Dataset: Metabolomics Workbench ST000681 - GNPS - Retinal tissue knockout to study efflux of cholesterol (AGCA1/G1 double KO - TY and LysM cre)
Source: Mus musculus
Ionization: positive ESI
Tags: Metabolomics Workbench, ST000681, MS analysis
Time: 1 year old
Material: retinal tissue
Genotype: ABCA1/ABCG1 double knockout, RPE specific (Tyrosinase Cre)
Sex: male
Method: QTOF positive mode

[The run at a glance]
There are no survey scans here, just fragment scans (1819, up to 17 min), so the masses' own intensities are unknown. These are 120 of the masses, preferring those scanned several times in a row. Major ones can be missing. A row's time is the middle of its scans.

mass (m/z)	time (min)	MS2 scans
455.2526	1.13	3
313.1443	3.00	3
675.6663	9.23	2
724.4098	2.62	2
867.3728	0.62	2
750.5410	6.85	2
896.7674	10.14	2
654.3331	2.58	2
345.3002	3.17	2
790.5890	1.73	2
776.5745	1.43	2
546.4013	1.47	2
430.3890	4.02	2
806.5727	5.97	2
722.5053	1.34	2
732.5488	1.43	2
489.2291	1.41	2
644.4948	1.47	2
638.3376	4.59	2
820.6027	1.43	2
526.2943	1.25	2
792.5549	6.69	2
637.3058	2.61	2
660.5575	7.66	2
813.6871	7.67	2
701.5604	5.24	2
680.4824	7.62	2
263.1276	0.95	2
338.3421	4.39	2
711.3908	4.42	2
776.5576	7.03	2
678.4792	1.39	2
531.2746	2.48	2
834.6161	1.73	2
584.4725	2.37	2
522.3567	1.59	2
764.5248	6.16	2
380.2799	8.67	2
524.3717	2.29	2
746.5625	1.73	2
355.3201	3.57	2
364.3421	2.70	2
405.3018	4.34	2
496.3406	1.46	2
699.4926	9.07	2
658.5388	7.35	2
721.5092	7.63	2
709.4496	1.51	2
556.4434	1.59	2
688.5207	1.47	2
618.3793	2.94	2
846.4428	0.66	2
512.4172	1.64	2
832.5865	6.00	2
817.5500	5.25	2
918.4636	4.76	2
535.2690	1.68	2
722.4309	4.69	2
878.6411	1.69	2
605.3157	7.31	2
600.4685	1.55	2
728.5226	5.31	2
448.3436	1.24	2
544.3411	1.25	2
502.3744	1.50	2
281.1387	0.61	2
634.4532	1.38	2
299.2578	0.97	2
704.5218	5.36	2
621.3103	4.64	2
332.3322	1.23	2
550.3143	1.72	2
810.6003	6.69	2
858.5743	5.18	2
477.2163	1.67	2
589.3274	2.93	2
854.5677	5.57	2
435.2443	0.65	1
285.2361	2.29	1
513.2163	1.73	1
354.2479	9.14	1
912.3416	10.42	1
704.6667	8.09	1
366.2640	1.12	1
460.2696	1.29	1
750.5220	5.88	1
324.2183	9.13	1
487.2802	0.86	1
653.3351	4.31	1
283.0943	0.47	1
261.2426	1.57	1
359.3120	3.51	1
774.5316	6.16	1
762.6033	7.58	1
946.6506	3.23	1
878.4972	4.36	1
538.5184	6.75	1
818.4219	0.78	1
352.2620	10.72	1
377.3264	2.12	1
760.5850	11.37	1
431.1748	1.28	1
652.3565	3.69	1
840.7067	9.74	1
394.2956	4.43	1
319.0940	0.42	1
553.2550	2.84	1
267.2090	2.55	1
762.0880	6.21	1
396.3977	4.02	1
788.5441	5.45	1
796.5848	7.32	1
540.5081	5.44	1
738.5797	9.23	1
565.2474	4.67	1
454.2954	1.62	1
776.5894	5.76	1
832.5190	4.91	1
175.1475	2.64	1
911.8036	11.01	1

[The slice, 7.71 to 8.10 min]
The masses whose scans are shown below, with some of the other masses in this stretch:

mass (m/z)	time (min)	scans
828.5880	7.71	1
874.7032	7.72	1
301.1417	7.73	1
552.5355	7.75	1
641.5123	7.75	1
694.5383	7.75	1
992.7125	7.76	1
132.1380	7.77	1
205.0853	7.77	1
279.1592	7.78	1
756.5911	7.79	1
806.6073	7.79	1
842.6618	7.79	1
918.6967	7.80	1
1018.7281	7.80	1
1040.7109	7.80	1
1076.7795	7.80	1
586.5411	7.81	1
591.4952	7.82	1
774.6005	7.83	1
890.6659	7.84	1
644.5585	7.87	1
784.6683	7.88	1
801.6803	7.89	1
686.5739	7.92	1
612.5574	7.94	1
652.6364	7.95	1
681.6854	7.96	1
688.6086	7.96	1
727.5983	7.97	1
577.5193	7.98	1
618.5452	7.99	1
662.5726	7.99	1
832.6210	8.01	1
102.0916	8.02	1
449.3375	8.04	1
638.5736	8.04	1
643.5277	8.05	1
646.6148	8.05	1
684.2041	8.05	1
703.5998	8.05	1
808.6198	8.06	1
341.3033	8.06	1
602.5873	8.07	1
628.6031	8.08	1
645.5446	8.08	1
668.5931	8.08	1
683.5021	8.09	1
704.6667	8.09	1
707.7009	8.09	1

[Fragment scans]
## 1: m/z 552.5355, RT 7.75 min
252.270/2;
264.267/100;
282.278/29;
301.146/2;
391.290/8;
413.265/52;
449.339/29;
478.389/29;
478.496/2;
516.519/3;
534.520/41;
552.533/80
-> Fragments are those of a ceramide. Mass fits Cer 18:1;O2/17:0, C35H69NO3, as [M+H]+. Double-bond positions are not determined.
Peak assignments:
- 552.533 C35H70NO3+ (precursor)
- 534.520 C35H68NO2+
- 282.278 C18H36NO+
- 264.267 C18H34N+

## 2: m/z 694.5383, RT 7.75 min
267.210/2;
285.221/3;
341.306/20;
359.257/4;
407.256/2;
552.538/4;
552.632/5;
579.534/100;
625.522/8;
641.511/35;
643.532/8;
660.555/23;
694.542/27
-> Best ion formula, uncertain: C37H77NO8P+.

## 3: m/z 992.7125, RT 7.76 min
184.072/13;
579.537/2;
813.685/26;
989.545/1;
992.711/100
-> Best ion formula, uncertain: C60H99NO8P+. Confidence 0.54.
Peak assignments:
- 992.711 C60H99NO8P+ (precursor)
- 184.072 C5H15NO4P+

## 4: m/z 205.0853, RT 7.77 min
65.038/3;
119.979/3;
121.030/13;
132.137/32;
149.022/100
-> The ion is C12H13O3+. May be an in-source fragment. Confidence 0.95.
Peak assignments:
- 149.022 C8H5O3+
- 121.030 C7H5O2+

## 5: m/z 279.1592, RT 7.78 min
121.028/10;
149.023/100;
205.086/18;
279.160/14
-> Ion C16H23O4+, likely [M+H]+ of C16H22O4; structure open. Confidence 0.89. Class: Benzene and substituted derivatives.
Peak assignments:
- 279.160 C16H23O4+ (precursor)
- 205.086 C12H13O3+
- 149.023 C8H5O3+
- 121.028 C7H5O2+
Possible structures for C16H22O4 [M+H]+ (probability):
- Octyl hydrogen phthalate, CCCCCCCCOC(=O)c1ccccc1C(=O)O (0.41)
- Dibutyl phthalate, CCCCOC(=O)c1ccccc1C(=O)OCCCC (0.11)
- Diisobutyl phthalate, CC(C)COC(=O)c1ccccc1C(=O)OCC(C)C (0.04)
- Butyl isobutyl phthalate, CCCCOC(=O)c1ccccc1C(=O)OCC(C)C (0.03)
- other (0.41)

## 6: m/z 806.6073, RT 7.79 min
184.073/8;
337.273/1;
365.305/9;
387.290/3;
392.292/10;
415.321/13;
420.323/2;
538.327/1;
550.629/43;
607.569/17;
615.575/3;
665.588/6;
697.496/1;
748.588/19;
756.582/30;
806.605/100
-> The ion is C47H85NO7P+. Confidence 0.92.
Peak assignments:
- 806.605 C47H85NO7P+ (precursor)
- 665.588 C45H77O3+
- 550.629 C38H80N+
- 415.321 C27H43O3+
- 387.290 C25H39O3+
- 365.305 C23H41O3+
- 184.073 C5H15NO4P+

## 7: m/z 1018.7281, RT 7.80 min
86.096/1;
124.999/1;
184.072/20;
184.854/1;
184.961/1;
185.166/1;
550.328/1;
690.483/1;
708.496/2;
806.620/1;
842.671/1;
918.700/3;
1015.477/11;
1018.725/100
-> [M+H]+ of PC 54:12, C62H100NO8P. Confidence 0.90.
Peak assignments:
- 1018.725 C62H101NO8P+ (precursor)
- 806.620 C51H85NO4P+
- 184.072 C5H15NO4P+
- 124.999 C2H6O4P+

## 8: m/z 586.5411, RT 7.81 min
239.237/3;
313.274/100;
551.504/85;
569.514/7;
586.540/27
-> Lipid: DG 16:0_16:0 (C35H68O5, [M+NH4]+).
Peak assignments:
- 586.540 C35H72NO5+ (precursor)
- 569.514 C35H69O5+
- 551.504 C35H67O4+
- 313.274 C19H37O3+

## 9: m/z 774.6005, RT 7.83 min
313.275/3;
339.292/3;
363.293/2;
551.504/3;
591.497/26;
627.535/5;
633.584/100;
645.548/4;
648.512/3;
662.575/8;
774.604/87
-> [M+H]+ of PE 38:1, C43H84NO8P (rule-based lipid annotation).
Peak assignments:
- 774.604 C43H85NO8P+ (precursor)
- 662.575 C41H76NO5+
- 645.548 C41H73O5+
- 633.584 C41H77O4+
- 627.535 C41H71O4+
- 591.497 C37H67O5+

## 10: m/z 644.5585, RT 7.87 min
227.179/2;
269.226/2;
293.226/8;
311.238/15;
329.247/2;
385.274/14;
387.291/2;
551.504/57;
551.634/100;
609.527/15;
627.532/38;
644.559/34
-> Best ion formula, uncertain: C41H74NO4+. This scan alone may not settle the call. Confidence 0.78.
Peak assignments:
- 644.559 C41H74NO4+ (precursor)
- 627.532 C41H71O4+
- 609.527 C41H69O3+
- 551.504 C35H67O4+
- 311.238 C22H31O+
- 293.226 C22H29+

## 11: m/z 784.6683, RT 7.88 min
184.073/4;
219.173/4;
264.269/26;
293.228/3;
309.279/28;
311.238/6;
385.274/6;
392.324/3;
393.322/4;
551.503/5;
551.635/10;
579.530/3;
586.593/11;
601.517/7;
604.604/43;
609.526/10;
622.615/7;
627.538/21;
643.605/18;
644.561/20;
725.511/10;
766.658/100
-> [M+H]+ of HexCer 40:1;O2, C46H89NO8. Confidence 0.90.
Peak assignments:
- 766.658 C46H88NO7+
- 643.605 C43H79O3+
- 622.615 C40H80NO3+
- 604.604 C40H78NO2+
- 586.593 C40H76NO+
- 551.503 C35H67O4+
- 385.274 C25H37O3+
- 311.238 C22H31O+
- 309.279 C20H37O2+
- 264.269 C18H34N+

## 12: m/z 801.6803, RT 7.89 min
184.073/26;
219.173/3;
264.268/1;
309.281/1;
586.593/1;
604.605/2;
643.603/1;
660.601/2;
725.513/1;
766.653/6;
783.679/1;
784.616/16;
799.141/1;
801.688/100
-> SM 41:1;O2, C46H93N2O6P, [M+H]+; sphingomyelin by its class-specific fragments.
Peak assignments:
- 801.688 C46H94N2O6P+ (precursor)
- 766.653 C46H89NO5P+
- 604.605 C40H78NO2+
- 219.173 C15H23O+
- 184.073 C5H15NO4P+

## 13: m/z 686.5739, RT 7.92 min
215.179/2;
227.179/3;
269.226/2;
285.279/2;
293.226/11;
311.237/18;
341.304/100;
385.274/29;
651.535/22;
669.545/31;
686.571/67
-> Level 3: DG 18:0_22:6 | C43H72O5 | [M+NH4]+.
Peak assignments:
- 686.571 C43H76NO5+ (precursor)
- 669.545 C43H73O5+
- 651.535 C43H71O4+
- 385.274 C25H37O3+
- 341.304 C21H41O3+
- 311.237 C22H31O+
- 293.226 C22H29+

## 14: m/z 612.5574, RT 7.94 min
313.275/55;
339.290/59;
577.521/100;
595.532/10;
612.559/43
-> diacylglycerol; DG 16:0_18:1; C37H70O5; [M+NH4]+.
Peak assignments:
- 612.559 C37H74NO5+ (precursor)
- 595.532 C37H71O5+
- 577.521 C37H69O4+
- 339.290 C21H39O3+
- 313.275 C19H37O3+

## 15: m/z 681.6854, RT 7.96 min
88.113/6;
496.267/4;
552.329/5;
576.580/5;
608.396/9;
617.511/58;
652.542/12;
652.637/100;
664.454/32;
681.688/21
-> Reads as inorganic or metal-containing ion. Confidence 0.80.

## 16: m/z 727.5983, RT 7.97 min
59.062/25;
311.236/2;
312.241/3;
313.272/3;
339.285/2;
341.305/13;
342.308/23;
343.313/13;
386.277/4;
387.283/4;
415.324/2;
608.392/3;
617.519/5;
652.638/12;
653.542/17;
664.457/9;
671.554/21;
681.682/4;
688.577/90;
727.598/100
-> The ion is C45H79N2O5+. This ion alone may not settle the call. Confidence 0.94.
Peak assignments:
- 727.598 C45H79N2O5+ (precursor)
- 387.283 C20H39N2O5+
- 343.313 C23H39N2+
- 341.305 C21H41O3+

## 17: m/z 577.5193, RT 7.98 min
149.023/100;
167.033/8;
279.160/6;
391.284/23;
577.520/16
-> Best ion formula, uncertain: C37H69O4+.

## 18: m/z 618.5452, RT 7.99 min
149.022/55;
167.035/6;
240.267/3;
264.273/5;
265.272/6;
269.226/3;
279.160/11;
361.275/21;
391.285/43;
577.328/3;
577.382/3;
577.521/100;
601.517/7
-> Best ion formula, uncertain: C39H72NO4+. Confidence 0.79.
Peak assignments:
- 601.517 C39H69O4+
- 577.521 C37H69O4+
- 391.285 C24H39O4+
- 361.275 C23H37O3+
- 279.160 C16H23O4+
- 149.022 C8H5O3+

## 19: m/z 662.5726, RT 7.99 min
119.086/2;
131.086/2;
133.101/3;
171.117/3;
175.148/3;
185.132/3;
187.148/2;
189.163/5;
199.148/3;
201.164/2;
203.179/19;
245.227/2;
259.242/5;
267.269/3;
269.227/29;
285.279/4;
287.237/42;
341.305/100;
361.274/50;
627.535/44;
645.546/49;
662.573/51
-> Level 3: DG 18:0_20:4 | C41H72O5 | [M+NH4]+.
Peak assignments:
- 662.573 C41H76NO5+ (precursor)
- 645.546 C41H73O5+
- 627.535 C41H71O4+
- 361.274 C23H37O3+
- 341.305 C21H41O3+
- 287.237 C20H31O+
- 269.227 C20H29+
- 259.242 C19H31+
- 203.179 C15H23+
- 189.163 C14H21+

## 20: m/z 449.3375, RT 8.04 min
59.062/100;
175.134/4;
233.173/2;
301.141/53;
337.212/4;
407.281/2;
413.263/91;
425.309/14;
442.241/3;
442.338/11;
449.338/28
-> Best ion formula, uncertain: C31H45O2+. May be an in-source fragment. Much of the strong signal is not assigned to this ion.

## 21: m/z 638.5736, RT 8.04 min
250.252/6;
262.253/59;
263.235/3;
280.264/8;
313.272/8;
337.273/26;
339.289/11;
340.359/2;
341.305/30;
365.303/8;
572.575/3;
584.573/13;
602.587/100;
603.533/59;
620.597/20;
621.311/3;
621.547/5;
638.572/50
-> The ion is C39H76NO5+. Confidence 1.00.
Peak assignments:
- 638.572 C39H76NO5+ (precursor)
- 621.547 C39H73O5+
- 603.533 C39H71O4+
- 365.303 C23H41O3+
- 341.305 C21H41O3+
- 339.289 C21H39O3+
- 337.273 C21H37O3+
- 313.272 C19H37O3+
- 280.264 C18H34NO+
- 262.253 C18H32N+
- 250.252 C17H32N+

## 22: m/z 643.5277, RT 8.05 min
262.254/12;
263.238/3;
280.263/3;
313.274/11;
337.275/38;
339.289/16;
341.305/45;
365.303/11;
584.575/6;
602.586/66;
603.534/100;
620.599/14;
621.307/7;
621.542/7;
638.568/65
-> Ion C39H72NaO5+, likely [M+Na]+ of C39H72O5; structure open. Confidence 0.73. Class: Glycerolipids.
Peak assignments:
- 341.305 C21H41O3+
- 337.275 C21H37O3+
- 313.274 C19H37O3+

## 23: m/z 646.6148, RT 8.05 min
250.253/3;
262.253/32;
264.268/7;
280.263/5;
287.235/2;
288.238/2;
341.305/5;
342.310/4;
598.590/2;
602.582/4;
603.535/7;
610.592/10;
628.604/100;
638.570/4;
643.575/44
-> Ion C42H80NO3+, likely [M+H]+ of C42H79NO3; structure open. Confidence 0.95.
Peak assignments:
- 628.604 C42H78NO2+
- 610.592 C42H76NO+
- 341.305 C21H41O3+
- 280.263 C18H34NO+
- 264.268 C18H34N+
- 262.253 C18H32N+

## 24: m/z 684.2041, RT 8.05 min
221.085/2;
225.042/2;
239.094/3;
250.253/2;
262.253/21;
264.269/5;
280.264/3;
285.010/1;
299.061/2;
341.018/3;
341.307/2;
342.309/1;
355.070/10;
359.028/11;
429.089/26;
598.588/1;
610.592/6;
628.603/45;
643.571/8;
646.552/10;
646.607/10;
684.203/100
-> Reads as siloxane background ion. This scan alone may not settle the call. Confidence 0.93.

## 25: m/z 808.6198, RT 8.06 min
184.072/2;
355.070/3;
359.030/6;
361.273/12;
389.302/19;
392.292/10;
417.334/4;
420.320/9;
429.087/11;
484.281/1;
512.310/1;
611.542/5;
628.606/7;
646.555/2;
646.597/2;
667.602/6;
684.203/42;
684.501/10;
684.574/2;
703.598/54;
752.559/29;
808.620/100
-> Best ion formula, uncertain: C47H87NO7P+. Confidence 0.59.
Peak assignments:
- 808.620 C47H87NO7P+ (precursor)
- 752.559 C43H79NO7P+
- 703.598 C41H84O6P+
- 684.501 C38H71NO7P+
- 667.602 C45H79O3+
- 628.606 C42H78NO2+
- 611.542 C41H71O3+
- 420.320 C22H47NO4P+
- 417.334 C27H45O3+
- 389.302 C25H41O3+
- 361.273 C23H37O3+

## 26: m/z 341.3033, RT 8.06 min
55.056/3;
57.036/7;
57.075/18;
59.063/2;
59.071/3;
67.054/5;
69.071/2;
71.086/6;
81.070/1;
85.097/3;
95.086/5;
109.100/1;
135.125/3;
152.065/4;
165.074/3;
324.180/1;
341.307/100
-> Best ion formula, uncertain: C21H41O3+. May be an in-source fragment.

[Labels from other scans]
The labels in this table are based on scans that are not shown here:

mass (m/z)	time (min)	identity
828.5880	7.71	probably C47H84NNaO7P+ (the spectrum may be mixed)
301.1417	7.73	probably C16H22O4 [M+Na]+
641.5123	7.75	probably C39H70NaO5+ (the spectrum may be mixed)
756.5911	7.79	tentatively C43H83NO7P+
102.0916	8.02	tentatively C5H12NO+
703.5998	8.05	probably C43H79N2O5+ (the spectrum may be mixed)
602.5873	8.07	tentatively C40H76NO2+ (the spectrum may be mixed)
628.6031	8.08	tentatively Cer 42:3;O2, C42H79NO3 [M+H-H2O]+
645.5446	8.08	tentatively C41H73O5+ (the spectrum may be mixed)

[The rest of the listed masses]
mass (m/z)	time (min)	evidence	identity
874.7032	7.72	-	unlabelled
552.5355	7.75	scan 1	Cer 18:1;O2/17:0, C35H69NO3 [M+H]+
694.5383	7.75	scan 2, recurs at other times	tentatively C37H77NO8P+ (perhaps background, or a peak's tail)
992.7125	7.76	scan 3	tentatively C60H99NO8P+
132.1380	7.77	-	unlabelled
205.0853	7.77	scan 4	C12H13O3+
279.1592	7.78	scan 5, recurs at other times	probably C16H22O4 [M+H]+ (perhaps background, or a peak's tail)
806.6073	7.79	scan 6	C47H85NO7P+
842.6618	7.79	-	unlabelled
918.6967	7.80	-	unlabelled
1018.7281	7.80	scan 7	PC 54:12, C62H100NO8P [M+H]+
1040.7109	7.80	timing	probably [M+Na]+ of the molecule that gives 1018.7281 (PC 54:12)
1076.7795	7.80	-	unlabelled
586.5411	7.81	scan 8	DG 16:0_16:0, C35H68O5 [M+NH4]+
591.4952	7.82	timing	probably [M+Na]+ of the molecule that gives 586.5411 (DG 16:0_16:0)
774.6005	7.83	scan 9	PE 38:1, C43H84NO8P [M+H]+
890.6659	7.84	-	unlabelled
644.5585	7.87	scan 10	tentatively C41H74NO4+
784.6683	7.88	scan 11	HexCer 40:1;O2, C46H89NO8 [M+H]+
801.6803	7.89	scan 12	SM 41:1;O2, C46H93N2O6P [M+H]+
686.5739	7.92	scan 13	DG 18:0_22:6, C43H72O5 [M+NH4]+
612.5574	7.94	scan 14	DG 16:0_18:1, C37H70O5 [M+NH4]+
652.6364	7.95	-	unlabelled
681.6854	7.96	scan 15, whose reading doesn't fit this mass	unlabelled
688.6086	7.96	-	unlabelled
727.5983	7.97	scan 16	probably C45H79N2O5+
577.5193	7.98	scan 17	tentatively C37H69O4+
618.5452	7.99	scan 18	tentatively C39H72NO4+
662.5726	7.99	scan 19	DG 18:0_20:4, C41H72O5 [M+NH4]+
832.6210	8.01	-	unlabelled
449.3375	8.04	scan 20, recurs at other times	tentatively C31H45O2+ (the spectrum may be mixed) (perhaps background, or a peak's tail)
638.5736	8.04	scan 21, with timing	probably [M+NH4]+ of the molecule that gives 643.5277 (C39H72O5)
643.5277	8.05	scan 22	probably C39H72O5 [M+Na]+
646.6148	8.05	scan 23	probably C42H79NO3 [M+H]+
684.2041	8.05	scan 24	probably a siloxane background ion
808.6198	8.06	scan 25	tentatively C47H87NO7P+
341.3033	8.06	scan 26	tentatively C21H41O3+
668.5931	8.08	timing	probably [M+Na]+ of the molecule that gives 646.6148 (C42H79NO3)
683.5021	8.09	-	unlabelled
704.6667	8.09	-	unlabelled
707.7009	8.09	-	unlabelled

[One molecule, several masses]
- At 7.80 min, 2 masses probably come from one molecule, PC 54:12 (C62H100NO8P): 1018.7281 [M+H]+ and 1040.7109 [M+Na]+.
- At 7.81 min, 2 masses probably come from one molecule, DG 16:0_16:0 (C35H68O5): 586.5411 [M+NH4]+ and 591.4952 [M+Na]+.
- At 8.05 min, 2 masses probably come from one molecule, C39H72O5: 643.5277 [M+Na]+ and 638.5736 [M+NH4]+.
- At 8.05 min, 2 masses probably come from one molecule, C42H79NO3: 646.6148 [M+H]+ and 668.5931 [M+Na]+.